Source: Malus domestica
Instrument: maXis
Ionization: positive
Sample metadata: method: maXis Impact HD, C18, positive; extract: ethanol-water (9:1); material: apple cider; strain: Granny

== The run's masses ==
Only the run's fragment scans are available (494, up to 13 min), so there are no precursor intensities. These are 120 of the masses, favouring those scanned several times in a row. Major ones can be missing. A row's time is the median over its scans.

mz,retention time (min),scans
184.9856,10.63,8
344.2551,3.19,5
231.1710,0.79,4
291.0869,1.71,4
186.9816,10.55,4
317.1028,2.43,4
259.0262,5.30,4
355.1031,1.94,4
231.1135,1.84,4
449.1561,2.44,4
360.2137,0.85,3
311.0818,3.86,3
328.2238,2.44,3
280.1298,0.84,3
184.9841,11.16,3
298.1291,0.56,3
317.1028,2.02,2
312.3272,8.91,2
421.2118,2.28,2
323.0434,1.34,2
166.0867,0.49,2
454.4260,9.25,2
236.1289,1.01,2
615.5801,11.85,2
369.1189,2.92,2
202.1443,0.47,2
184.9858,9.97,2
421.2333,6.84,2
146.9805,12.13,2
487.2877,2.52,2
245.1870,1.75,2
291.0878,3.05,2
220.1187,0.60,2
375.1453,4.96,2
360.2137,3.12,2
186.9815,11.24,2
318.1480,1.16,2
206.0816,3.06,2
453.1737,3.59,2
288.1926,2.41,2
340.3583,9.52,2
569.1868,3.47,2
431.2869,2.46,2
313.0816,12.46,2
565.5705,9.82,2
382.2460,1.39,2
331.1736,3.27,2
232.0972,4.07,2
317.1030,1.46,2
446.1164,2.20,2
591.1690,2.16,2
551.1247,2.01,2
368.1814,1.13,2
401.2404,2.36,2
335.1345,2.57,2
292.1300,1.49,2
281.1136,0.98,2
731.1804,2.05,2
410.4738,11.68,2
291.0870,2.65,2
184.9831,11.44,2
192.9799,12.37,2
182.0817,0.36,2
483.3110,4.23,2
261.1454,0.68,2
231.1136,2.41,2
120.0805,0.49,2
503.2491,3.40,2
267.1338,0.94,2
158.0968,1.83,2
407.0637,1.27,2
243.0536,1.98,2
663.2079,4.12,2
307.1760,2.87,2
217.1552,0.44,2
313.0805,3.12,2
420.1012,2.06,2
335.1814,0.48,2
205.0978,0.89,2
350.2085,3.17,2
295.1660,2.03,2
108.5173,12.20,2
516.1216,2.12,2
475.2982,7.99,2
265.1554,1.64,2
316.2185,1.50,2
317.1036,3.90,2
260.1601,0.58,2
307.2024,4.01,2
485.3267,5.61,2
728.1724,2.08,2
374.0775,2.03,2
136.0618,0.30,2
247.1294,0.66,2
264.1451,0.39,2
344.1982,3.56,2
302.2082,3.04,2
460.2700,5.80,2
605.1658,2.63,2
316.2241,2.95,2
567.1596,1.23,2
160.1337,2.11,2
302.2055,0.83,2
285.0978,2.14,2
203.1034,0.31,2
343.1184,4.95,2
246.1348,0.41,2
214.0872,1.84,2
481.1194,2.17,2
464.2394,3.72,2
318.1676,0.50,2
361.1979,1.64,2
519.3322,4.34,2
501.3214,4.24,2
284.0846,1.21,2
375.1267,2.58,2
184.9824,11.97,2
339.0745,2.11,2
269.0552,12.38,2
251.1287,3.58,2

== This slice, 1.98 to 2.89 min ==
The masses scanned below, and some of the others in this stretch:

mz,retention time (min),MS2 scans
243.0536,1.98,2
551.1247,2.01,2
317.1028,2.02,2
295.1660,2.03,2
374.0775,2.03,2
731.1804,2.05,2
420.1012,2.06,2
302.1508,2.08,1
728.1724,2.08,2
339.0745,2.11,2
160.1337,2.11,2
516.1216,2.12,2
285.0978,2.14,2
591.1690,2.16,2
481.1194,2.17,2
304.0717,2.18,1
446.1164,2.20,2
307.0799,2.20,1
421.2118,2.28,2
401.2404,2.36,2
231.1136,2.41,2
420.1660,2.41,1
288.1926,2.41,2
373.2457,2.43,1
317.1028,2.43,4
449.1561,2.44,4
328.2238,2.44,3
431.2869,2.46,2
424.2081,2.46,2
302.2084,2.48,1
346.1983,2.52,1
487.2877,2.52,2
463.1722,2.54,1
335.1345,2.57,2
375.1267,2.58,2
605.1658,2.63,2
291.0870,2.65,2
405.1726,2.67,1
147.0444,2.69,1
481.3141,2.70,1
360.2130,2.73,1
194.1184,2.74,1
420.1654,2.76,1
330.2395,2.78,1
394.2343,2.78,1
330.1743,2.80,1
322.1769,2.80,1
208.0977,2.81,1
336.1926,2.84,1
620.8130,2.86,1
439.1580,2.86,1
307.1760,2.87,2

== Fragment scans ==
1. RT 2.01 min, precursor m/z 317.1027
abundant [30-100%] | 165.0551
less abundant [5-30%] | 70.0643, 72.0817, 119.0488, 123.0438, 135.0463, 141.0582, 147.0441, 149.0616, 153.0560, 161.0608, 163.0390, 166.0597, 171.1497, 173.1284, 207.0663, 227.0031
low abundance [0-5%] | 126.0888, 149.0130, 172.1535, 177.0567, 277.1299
Ion C17H17O6+, likely [M+H]+ of C17H16O6; structure open. This scan alone may not settle the call. (p = 0.80).
Assigned peaks: 207.0663: C11H11O4+ (C6H6O2 lost); 165.0551: C9H9O3+ (C8H8O3 lost); 163.0390: C9H7O3+ (C8H10O3 lost); 147.0441: C9H7O2+ (C8H10O4 lost); 123.0438: C7H7O2+ (C10H10O4 lost); 119.0488: C8H7O+ (C9H10O5 lost)

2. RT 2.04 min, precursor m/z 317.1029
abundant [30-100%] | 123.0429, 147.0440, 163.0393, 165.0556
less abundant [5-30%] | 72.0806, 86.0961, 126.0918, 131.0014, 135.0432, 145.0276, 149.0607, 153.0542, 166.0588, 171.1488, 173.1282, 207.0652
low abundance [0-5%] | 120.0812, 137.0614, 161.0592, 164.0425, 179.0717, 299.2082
Small ions: 126.0918 C7H12NO+, 86.0961 C5H12N+, 72.0806 C4H10N+. Formula: undetermined. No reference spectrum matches.

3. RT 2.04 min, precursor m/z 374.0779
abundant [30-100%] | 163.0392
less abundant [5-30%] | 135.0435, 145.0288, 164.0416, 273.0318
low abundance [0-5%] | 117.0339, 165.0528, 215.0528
Formula: undetermined. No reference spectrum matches.

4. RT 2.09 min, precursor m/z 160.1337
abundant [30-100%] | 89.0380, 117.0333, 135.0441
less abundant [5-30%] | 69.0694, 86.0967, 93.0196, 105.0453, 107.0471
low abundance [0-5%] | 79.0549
Best ion formula, uncertain: C8H18NO2+. Much of the strong signal is not assigned to this ion.

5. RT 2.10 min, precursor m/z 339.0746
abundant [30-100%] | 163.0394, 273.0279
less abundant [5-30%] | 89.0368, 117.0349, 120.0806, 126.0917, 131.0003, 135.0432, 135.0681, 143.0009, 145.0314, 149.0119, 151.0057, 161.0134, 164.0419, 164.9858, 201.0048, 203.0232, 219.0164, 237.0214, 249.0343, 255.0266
Small ions: 126.0917 C7H12NO+, 120.0806 C8H10N+. Formula: undetermined. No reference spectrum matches.

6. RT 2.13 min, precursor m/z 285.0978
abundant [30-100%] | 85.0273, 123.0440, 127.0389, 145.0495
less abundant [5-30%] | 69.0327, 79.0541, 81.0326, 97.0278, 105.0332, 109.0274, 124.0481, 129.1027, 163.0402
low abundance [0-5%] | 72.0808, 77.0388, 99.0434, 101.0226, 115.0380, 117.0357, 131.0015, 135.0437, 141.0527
[M+H]+ of C13H16O7; probably Benzoyl-beta-D-glucoside, O=C(OC1OC(CO)C(O)C(O)C1O)c1ccccc1 or a near isomer. (p = 0.75). Likely class: Organooxygen compounds.
Assigned peaks: 145.0495: C6H9O4+ (C7H8O3 lost); 127.0389: C6H7O3+ (C7H10O4 lost); 123.0440: C7H7O2+ (C6H10O5 lost); 109.0274: C6H5O2+ (C7H12O5 lost); 105.0332: C7H5O+ (C6H12O6 lost); 101.0226: C4H5O3+ (C9H12O4 lost); 99.0434: C5H7O2+ (C8H10O5 lost); 97.0278: C5H5O2+ (C8H12O5 lost); 81.0326: C5H5O+; 79.0541: C6H7+; 69.0327: C4H5O+

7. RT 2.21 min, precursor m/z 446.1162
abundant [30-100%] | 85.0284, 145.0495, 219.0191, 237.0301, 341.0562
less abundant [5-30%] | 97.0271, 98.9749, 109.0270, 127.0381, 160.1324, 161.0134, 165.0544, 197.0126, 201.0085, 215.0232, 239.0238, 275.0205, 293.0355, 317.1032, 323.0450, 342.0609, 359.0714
Small ions: 85.0284 C4H5O2+. Formula: undetermined. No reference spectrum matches.

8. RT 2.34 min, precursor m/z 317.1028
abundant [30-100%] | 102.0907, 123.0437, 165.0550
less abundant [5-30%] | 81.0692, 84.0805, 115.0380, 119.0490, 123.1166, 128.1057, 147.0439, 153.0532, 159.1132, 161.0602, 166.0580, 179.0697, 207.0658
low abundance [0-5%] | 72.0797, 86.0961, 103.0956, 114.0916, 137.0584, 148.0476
Ion C17H17O6+, likely [M+H]+ of C17H16O6; structure open. (p = 0.82).
Assigned peaks: 207.0658: C11H11O4+ (C6H6O2 lost); 179.0697: C10H11O3+ (C7H6O3 lost); 165.0550: C9H9O3+ (C8H8O3 lost); 161.0602: C10H9O2+ (C7H8O4 lost); 147.0439: C9H7O2+ (C8H10O4 lost); 123.0437: C7H7O2+ (C10H10O4 lost); 119.0490: C8H7O+ (C9H10O5 lost); 115.0380: C5H7O3+; 81.0692: C6H9+

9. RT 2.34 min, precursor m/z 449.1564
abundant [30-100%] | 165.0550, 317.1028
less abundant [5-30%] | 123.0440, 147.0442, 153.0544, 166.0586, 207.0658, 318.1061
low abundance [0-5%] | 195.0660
Formula candidates: C21H25N2O9+, score 0.69. If right, neutral C21H24N2O9, [M+H]+. Assuming C21H25N2O9+: assigned ions: 317.1028 C17H17O6+, 207.0658 C11H11O4+, 195.0660 C10H11O4+, 165.0550 C9H9O3+, 153.0544 C8H9O3+, 147.0442 C9H7O2+, 123.0440 C7H7O2+. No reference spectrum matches.

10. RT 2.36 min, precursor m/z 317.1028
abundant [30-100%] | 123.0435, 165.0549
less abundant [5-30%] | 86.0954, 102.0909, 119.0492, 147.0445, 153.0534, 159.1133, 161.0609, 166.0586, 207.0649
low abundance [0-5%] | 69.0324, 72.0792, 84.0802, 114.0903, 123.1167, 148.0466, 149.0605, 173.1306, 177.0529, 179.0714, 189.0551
Ion C17H17O6+, likely [M+H]+ of C17H16O6; structure open. (p = 0.84).
Assigned peaks: 207.0649: C11H11O4+ (C6H6O2 lost); 165.0549: C9H9O3+ (C8H8O3 lost); 147.0445: C9H7O2+ (C8H10O4 lost); 123.0435: C7H7O2+ (C10H10O4 lost); 119.0492: C8H7O+ (C9H10O5 lost)

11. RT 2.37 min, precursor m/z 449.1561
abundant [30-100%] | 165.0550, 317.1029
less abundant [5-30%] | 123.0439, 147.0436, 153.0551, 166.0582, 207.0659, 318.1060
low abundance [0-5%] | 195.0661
Formula candidates: C21H25N2O9+, score 0.60. If right, neutral C21H24N2O9, [M+H]+. Assuming C21H25N2O9+: fragments: 317.1029 C17H17O6+, 207.0659 C11H11O4+, 165.0550 C9H9O3+, 153.0551 C8H9O3+, 147.0436 C9H7O2+, 123.0439 C7H7O2+. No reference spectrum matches.

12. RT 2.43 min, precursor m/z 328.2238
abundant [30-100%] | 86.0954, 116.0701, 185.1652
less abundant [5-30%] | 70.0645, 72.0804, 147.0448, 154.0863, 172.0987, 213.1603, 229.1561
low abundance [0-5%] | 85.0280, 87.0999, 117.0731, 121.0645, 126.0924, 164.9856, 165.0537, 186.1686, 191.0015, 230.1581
Ion C16H30N3O4+, likely [M+H]+ of C16H29N3O4; structure open. (p = 0.98). Likely class: Carboxylic acids and derivatives.
Structure candidates for C16H29N3O4 [M+H]+, most likely first: Ile-Val-Pro, CCC(C)C(N)C(=O)NC(C(=O)N1CCCC1C(=O)O)C(C)C (10%); Val-Ile-Pro, CCC(C)C(NC(=O)C(N)C(C)C)C(=O)N1CCCC1C(=O)O (8%); Leu-Val-Pro, CC(C)CC(N)C(=O)NC(C(=O)N1CCCC1C(=O)O)C(C)C (6%); Val-Leu-Pro, CC(C)CC(NC(=O)C(N)C(C)C)C(=O)N1CCCC1C(=O)O (4%); something else (72%)
Assigned peaks: 229.1561: C14H19N3+•; 213.1603: C11H21N2O2+ (C5H9NO2 lost); 185.1652: C10H21N2O+ (C6H9NO3 lost); 154.0863: C8H12NO2+ (C8H18N2O2 lost); 147.0448: C9H7O2+; 116.0701: C5H10NO2+; 86.0954: C5H12N+; 72.0804: C4H10N+; 70.0645: C4H8N+

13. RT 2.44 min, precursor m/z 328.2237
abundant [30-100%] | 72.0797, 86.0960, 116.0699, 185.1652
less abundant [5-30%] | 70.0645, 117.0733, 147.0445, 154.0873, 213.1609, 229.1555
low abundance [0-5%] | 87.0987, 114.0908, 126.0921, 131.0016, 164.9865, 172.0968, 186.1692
Ion C16H30N3O4+, likely [M+H]+ of C16H29N3O4; structure open. (p = 0.97). Likely class: Carboxylic acids and derivatives.
Structure candidates for C16H29N3O4 [M+H]+, most likely first: Ile-Val-Pro, CCC(C)C(N)C(=O)NC(C(=O)N1CCCC1C(=O)O)C(C)C (10%); Val-Ile-Pro, CCC(C)C(NC(=O)C(N)C(C)C)C(=O)N1CCCC1C(=O)O (8%); Leu-Val-Pro, CC(C)CC(N)C(=O)NC(C(=O)N1CCCC1C(=O)O)C(C)C (6%); Val-Leu-Pro, CC(C)CC(NC(=O)C(N)C(C)C)C(=O)N1CCCC1C(=O)O (4%); something else (72%)
Assigned peaks: 229.1555: C11H21N2O3+ (C5H9NO lost); 213.1609: C11H21N2O2+ (C5H9NO2 lost); 185.1652: C10H21N2O+ (C6H9NO3 lost); 147.0445: C9H7O2+; 126.0921: C7H12NO+; 116.0699: C5H10NO2+; 86.0960: C5H12N+; 70.0645: C4H8N+

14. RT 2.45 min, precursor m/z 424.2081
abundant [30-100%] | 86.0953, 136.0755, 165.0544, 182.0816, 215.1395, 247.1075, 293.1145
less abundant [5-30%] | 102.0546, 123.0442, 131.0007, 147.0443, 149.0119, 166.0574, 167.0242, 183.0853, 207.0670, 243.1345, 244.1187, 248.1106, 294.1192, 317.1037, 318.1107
Tentatively Ile-Glu-Tyr, CCC(C)C(N)C(=O)NC(CCC(=O)O)C(=O)NC(Cc1ccc(O)cc1)C(=O)O or a related isomer (C20H29N3O7, [M+H]+). (p = 0.52). Likely class: Polypeptides.
Structure candidates for C20H29N3O7 [M+H]+, most likely first: Ile-Glu-Tyr, CCC(C)C(N)C(=O)NC(CCC(=O)O)C(=O)NC(Cc1ccc(O)cc1)C(=O)O (19%); Leu-Glu-Tyr, CC(C)CC(N)C(=O)NC(CCC(=O)O)C(=O)NC(Cc1ccc(O)cc1)C(=O)O (6%); something else (75%)
Assigned peaks: 293.1145: C14H17N2O5+ (C6H13NO2 lost); 247.1075: C13H15N2O3+ (C7H15NO4 lost); 244.1187: C11H18NO5+ (C9H12N2O2 lost); 243.1345: C11H19N2O4+ (C9H11NO3 lost); 215.1395: C10H19N2O3+; 182.0816: C9H12NO3+; 165.0544: C9H9O3+; 147.0443: C9H7O2+; 136.0755: C8H10NO+; 123.0442: C7H7O2+; 102.0546: C4H8NO2+

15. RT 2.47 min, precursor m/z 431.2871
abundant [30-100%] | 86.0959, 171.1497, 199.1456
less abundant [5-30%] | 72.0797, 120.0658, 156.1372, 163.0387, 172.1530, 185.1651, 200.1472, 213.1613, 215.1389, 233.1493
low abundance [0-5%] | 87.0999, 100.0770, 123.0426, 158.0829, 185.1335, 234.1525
Ion C20H39N4O6+, likely [M+H]+ of C20H38N4O6; structure open. (p = 0.99).
Structure candidates for C20H38N4O6 [M+H]+, most likely first: CC(C)CC(NC(=O)C(NC(=O)C(N)C(C)C)C(C)C)C(=O)NC(C(=O)O)C(C)O (in silico) (8%); CCC(C)C(NC(=O)C(NC(=O)C(N)C(C)C)C(C)C)C(=O)NC(C(=O)O)C(C)O (in silico) (5%); something else (87%)
Assigned peaks: 233.1493: C10H21N2O4+ (C10H18N2O2 lost); 215.1389: C10H19N2O3+; 185.1651: C10H21N2O+; 171.1497: C9H19N2O+; 163.0387: C9H7O3+; 120.0658: C4H10NO3+; 86.0959: C5H12N+

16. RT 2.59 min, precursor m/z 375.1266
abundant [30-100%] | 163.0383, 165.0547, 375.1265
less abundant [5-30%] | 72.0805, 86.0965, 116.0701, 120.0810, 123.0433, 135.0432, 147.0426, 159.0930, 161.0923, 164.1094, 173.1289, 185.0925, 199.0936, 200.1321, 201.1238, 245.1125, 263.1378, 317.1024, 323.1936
Precursor loses C6H8O6 to 199.0936. Small ions: 120.0810 C8H10N+, 116.0701 C5H10NO2+, 86.0965 C5H12N+, 72.0805 C4H10N+. Possible markers: 120.0810 (phenylalanine immonium), 86.0965 (leucine or isoleucine immonium). Formula: undetermined. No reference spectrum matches.

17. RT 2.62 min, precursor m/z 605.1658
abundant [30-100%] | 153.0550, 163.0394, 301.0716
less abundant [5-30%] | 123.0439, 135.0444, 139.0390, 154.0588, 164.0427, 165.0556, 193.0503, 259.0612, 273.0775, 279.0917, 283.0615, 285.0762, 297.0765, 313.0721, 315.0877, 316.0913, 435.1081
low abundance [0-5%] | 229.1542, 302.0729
Ion C32H29O12+, likely [M+H]+ of C32H28O12; structure open. (p = 0.88). Likely class: Flavonoids.
Assigned peaks: 435.1081: C24H19O8+ (C8H10O4 lost); 315.0877: C17H15O6+; 313.0721: C17H13O6+; 301.0716: C16H13O6+; 297.0765: C17H13O5+; 285.0762: C16H13O5+; 283.0615: C16H11O5+; 259.0612: C14H11O5+; 193.0503: C10H9O4+; 163.0394: C9H7O3+; 153.0550: C8H9O3+; 139.0390: C7H7O3+; 135.0444: C8H7O2+; 123.0439: C7H7O2+

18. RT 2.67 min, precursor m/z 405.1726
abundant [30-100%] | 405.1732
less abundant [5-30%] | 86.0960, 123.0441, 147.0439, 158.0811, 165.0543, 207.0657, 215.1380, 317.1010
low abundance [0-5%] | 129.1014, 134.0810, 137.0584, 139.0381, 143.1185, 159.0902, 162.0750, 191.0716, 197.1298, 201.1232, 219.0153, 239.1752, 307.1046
Small ions: 143.1185 C7H15N2O+, 134.0810 C5H12NO3+, 123.0441 C7H7O2+, 86.0960 C5H12N+. Possible markers: 86.0960 (leucine or isoleucine immonium). Formula: undetermined. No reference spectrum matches.

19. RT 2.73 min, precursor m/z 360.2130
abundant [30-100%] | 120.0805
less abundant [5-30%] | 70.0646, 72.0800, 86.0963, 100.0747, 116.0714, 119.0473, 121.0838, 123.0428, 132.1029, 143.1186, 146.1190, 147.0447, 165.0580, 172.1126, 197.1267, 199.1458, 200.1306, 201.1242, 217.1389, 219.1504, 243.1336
Ion C16H30N3O6+, likely [M+H]+ of C16H29N3O6; structure open. This scan alone may not settle the call. (p = 0.88).
Structure candidates for C16H29N3O6 [M+H]+, most likely first: Val-Glu-Leu, CC(C)CC(NC(=O)C(CCC(=O)O)NC(=O)C(N)C(C)C)C(=O)O (9%); Glu-Leu-Val, CC(C)CC(NC(=O)C(N)CCC(=O)O)C(=O)NC(C(=O)O)C(C)C (5%); Val-Glu-Ile, CCC(C)C(NC(=O)C(CCC(=O)O)NC(=O)C(N)C(C)C)C(=O)O (5%); Glu-Val-Leu, CC(C)CC(NC(=O)C(NC(=O)C(N)CCC(=O)O)C(C)C)C(=O)O (3%); something else (78%)
Assigned peaks: 243.1336: C11H19N2O4+ (C5H11NO2 lost); 201.1242: C9H17N2O3+ (C7H13NO3 lost); 172.1126: C12H14N+; 165.0580: C12H7N+•; 147.0447: C9H7O2+; 143.1186: C7H15N2O+; 123.0428: C5H5N3O+•; 120.0805: C8H10N+; 116.0714: C5H10NO2+; 100.0747: C5H10NO+; 86.0963: C5H12N+; 72.0800: C4H10N+; 70.0646: C4H8N+

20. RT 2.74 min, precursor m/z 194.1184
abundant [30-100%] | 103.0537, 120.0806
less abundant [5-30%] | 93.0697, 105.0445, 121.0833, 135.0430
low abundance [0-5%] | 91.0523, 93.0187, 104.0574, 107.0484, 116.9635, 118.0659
[M+H]+ of C11H15NO2; best candidate, uncertain: Ethyl L-phenylalanate, CCOC(=O)C(N)Cc1ccccc1. (p = 0.62).
Structure candidates for C11H15NO2 [M+H]+, most likely first: Ethyl L-phenylalanate, CCOC(=O)C(N)Cc1ccccc1 (62%); something else (38%)
Assigned peaks: 120.0806: C8H10N+ (C3H6O2 lost); 107.0484: C7H7O+ (C4H9NO lost); 103.0537: C8H7+ (C3H9NO2 lost); 93.0697: C7H9+ (C4H7NO2 lost)

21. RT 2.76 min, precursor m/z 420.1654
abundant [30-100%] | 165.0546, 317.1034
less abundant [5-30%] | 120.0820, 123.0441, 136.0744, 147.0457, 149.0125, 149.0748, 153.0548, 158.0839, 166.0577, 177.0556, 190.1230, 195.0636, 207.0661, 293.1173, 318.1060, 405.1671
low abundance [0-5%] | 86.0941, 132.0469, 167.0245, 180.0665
Best ion formula, uncertain: C21H26NO8+. This scan alone may not settle the call. (p = 0.85).
Assigned peaks: 317.1034: C17H17O6+ (C4H9NO2 lost); 293.1173: C19H17O3+; 207.0661: C11H11O4+; 190.1230: C12H16NO+; 177.0556: C10H9O3+; 165.0546: C9H9O3+; 153.0548: C8H9O3+; 123.0441: C7H7O2+

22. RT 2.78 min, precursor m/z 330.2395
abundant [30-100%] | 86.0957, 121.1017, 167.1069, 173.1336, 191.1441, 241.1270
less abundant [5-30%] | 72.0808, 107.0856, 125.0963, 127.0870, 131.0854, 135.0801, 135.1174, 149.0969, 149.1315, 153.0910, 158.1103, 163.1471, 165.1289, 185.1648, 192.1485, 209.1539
Ion C16H32N3O4+, likely [M+H]+ of C16H31N3O4; structure open. (p = 0.98).
Structure candidates for C16H31N3O4 [M+H]+, most likely first: Leu-Val-Val, CC(C)CC(N)C(=O)NC(C(=O)NC(C(=O)O)C(C)C)C(C)C (11%); something else (89%)
Assigned peaks: 209.1539: C13H21O2+ (C3H11N3O2 lost); 185.1648: C10H21N2O+ (C6H11NO3 lost); 167.1069: C10H15O2+ (C6H17N3O2 lost); 163.1471: C12H19+ (C4H13N3O4 lost); 153.0910: C9H13O2+ (C7H19N3O2 lost); 149.1315: C11H17+ (C5H15N3O4 lost); 149.0969: C10H13O+; 135.1174: C10H15+ (C6H17N3O4 lost); 135.0801: C9H11O+; 131.0854: C10H11+; 127.0870: C6H11N2O+; 125.0963: C8H13O+; 121.1017: C9H13+; 107.0856: C8H11+; 86.0957: C5H12N+; 72.0808: C4H10N+

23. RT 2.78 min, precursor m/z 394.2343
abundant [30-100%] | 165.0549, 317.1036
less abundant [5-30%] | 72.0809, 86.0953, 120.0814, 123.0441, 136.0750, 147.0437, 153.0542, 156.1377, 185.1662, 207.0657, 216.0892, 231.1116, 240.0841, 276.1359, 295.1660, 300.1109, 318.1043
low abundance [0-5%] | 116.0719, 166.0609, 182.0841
Ion C20H32N3O5+, likely [M+H]+ of C20H31N3O5; structure open. This scan alone may not settle the call. (p = 0.88).
Assigned peaks: 295.1660: C15H23N2O4+ (C5H9NO lost); 276.1359: C16H20O4+•; 231.1116: C13H15N2O2+ (C7H17NO3 lost); 216.0892: C12H12N2O2+•; 207.0657: C11H11O4+ (C9H21N3O lost); 165.0549: C9H9O3+; 156.1377: C9H18NO+; 153.0542: C8H9O3+; 147.0437: C9H7O2+; 136.0750: C8H10NO+; 123.0441: C7H7O2+; 120.0814: C8H10N+; 72.0809: C4H10N+

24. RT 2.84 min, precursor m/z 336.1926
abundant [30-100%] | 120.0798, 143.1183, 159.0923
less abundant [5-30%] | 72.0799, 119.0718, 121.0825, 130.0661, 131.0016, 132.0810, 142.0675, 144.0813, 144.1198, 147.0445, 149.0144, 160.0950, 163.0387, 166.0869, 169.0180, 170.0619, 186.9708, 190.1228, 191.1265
Best ion formula, uncertain: C17H26N3O4+. The call may need more than this one scan. (p = 0.63).
Assigned peaks: 190.1228: C12H16NO+ (C5H10N2O3 lost); 166.0869: C9H12NO2+ (C8H14N2O2 lost); 163.0387: C9H7O3+ (C8H19N3O lost); 159.0923: C10H11N2+ (C7H15NO4 lost); 147.0445: C9H7O2+ (C8H19N3O2 lost); 144.0813: C10H10N+ (C7H16N2O4 lost); 143.1183: C7H15N2O+ (C10H11NO3 lost); 132.0810: C9H10N+; 120.0798: C8H10N+; 72.0799: C4H10N+

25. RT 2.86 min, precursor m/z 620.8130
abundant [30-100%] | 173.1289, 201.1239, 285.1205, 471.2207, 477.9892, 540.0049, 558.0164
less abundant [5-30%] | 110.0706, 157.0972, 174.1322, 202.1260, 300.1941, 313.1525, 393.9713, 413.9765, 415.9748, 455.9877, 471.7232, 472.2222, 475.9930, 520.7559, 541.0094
Reads as inorganic or metal-containing ion. This scan alone may not settle the call. (p = 0.78)

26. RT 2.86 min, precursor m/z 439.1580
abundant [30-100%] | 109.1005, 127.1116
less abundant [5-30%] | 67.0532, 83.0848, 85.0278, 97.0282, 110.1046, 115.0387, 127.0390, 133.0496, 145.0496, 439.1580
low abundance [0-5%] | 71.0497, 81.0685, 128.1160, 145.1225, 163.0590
Ion C19H28NaO10+, likely [M+Na]+ of C19H28O10; structure open. This ion alone may not settle the call. (p = 0.70).
Assigned peaks: 439.1580: C19H28NaO10+ precursor; 145.0496: C6H9O4+; 133.0496: C5H9O4+; 127.1116: C8H15O+; 127.0390: C6H7O3+; 115.0387: C5H7O3+; 109.1005: C8H13+; 97.0282: C5H5O2+; 85.0278: C4H5O2+; 83.0848: C6H11+; 67.0532: C5H7+

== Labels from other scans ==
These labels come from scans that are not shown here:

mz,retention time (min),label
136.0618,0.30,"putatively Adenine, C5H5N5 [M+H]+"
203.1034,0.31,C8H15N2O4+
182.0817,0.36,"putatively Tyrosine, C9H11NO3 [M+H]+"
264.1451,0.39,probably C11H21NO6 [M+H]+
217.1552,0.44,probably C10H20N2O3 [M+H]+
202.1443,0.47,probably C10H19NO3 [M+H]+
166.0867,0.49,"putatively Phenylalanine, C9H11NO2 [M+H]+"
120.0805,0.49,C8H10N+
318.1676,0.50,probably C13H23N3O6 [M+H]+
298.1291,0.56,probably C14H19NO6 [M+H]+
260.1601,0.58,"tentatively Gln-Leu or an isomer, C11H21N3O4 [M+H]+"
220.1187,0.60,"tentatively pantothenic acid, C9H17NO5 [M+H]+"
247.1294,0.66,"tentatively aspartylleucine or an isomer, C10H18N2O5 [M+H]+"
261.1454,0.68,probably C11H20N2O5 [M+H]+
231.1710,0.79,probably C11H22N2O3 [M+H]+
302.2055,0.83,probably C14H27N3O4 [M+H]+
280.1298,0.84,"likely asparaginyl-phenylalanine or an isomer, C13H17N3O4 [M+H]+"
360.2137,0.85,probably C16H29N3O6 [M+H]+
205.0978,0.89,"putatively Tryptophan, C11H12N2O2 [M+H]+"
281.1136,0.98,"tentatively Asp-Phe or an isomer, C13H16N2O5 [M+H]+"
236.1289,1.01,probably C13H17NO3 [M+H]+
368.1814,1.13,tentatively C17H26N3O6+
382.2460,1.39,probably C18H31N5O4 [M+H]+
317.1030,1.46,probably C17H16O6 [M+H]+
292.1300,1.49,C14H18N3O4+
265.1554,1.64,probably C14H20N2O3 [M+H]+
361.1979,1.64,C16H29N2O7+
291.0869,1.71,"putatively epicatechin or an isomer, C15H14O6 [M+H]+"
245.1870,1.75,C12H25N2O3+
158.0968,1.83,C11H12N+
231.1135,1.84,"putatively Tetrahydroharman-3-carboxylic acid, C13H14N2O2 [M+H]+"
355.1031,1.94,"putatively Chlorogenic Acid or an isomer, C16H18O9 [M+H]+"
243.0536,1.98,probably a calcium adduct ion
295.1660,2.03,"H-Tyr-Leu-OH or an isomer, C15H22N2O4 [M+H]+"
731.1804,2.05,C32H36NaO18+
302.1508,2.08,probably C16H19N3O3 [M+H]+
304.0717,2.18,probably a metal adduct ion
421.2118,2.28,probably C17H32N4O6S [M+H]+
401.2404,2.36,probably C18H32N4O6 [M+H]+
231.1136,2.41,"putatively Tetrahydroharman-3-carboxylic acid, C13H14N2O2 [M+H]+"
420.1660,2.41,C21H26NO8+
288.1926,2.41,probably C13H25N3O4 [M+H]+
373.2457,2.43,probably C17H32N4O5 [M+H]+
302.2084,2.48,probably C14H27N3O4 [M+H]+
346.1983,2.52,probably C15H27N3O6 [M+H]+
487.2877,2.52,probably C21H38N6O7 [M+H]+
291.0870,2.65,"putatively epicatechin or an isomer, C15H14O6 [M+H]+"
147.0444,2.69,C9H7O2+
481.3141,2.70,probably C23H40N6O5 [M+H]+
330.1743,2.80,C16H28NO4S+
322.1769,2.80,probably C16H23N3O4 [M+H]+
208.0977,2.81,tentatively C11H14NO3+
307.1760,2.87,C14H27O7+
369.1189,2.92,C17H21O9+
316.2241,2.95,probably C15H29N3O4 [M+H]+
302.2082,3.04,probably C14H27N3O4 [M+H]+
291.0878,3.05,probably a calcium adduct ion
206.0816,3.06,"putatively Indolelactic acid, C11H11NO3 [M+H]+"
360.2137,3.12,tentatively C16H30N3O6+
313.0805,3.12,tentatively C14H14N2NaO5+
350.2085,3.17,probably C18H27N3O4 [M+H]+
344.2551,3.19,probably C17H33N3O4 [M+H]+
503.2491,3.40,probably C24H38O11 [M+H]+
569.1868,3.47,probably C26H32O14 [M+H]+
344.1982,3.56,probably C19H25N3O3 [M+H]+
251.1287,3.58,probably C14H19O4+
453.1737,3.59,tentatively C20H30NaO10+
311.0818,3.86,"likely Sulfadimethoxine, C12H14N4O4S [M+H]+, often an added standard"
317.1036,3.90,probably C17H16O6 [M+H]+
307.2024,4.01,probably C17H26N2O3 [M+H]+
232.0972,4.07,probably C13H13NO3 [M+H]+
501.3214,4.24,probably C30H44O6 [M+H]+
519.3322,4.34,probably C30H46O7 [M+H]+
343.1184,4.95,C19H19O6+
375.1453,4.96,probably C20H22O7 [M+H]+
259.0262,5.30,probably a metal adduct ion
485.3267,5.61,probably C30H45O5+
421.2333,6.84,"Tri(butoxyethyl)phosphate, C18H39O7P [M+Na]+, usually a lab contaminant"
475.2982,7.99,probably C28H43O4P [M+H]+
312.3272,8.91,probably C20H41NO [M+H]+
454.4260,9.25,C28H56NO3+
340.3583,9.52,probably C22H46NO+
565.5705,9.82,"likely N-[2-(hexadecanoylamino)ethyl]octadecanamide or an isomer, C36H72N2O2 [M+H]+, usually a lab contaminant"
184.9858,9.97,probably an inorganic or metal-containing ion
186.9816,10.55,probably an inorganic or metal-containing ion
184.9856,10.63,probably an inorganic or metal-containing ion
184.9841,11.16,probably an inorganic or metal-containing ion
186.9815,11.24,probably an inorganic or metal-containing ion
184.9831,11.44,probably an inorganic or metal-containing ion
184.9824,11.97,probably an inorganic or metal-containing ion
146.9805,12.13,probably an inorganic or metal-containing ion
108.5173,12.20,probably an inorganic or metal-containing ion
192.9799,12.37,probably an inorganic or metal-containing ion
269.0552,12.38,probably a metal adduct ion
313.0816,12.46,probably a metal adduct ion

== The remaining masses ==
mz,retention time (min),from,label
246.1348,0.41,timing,probably [M+H-H2O]+ of the molecule that gives 264.1451 (C11H21NO6)
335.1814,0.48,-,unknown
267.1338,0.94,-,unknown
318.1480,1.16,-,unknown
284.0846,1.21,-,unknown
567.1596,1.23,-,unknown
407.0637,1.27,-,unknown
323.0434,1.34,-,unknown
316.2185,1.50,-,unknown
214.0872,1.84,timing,probably [M+H-NH3]+ of the molecule that gives 231.1135 (putatively Tetrahydroharman-3-carboxylic acid)
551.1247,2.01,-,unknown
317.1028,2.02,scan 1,probably C17H16O6 [M+H]+
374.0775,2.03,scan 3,unknown
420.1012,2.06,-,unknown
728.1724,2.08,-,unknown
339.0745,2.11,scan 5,unknown
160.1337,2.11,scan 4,tentatively C8H18NO2+ (the spectrum may be mixed)
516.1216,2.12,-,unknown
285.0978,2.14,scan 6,"likely Benzoyl-beta-D-glucoside or an isomer, C13H16O7 [M+H]+"
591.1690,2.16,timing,probably [2M+Na]+ of the molecule that gives 285.0978 (likely Benzoyl-beta-D-glucoside or an isomer)
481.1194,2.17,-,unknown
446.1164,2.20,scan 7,unknown
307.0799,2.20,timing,probably [M+Na]+ of the molecule that gives 285.0978 (likely Benzoyl-beta-D-glucoside or an isomer)
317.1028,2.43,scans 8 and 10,probably C17H16O6 [M+H]+
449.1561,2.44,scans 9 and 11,unknown
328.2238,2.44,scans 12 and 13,probably C16H29N3O4 [M+H]+
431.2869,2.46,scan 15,probably C20H38N4O6 [M+H]+
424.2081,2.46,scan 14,"tentatively Ile-Glu-Tyr or an isomer, C20H29N3O7 [M+H]+"
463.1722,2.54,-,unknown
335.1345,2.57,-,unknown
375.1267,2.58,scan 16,unknown
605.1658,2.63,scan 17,probably C32H28O12 [M+H]+
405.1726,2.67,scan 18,unknown
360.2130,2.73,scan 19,probably C16H29N3O6 [M+H]+
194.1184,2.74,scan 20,"tentatively Ethyl L-phenylalanate, C11H15NO2 [M+H]+"
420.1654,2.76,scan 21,tentatively C21H26NO8+
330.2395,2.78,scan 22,probably C16H31N3O4 [M+H]+
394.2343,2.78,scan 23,probably C20H31N3O5 [M+H]+
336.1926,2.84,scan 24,tentatively C17H26N3O4+
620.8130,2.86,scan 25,probably an inorganic or metal-containing ion
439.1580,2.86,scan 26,probably C19H28O10 [M+Na]+
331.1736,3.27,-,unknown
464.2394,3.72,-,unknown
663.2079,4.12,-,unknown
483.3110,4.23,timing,probably [M+H-H2O]+ of the molecule that gives 501.3214 (C30H44O6)
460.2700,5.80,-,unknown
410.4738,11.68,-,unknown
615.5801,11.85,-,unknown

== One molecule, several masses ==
- At 0.39 min, 2 masses probably come from one molecule, C11H21NO6: 264.1451 [M+H]+ and 246.1348 [M+H-H2O]+.
- At 1.84 min, 2 masses probably come from one molecule, putatively Tetrahydroharman-3-carboxylic acid (C13H14N2O2): 231.1135 [M+H]+ and 214.0872 [M+H-NH3]+.
- At 2.14 min, 3 masses probably come from one molecule, likely Benzoyl-beta-D-glucoside or an isomer (C13H16O7): 285.0978 [M+H]+, 307.0799 [M+Na]+ and 591.1690 [2M+Na]+.
- At 4.24 min, 2 masses probably come from one molecule, C30H44O6: 501.3214 [M+H]+ and 483.3110 [M+H-H2O]+.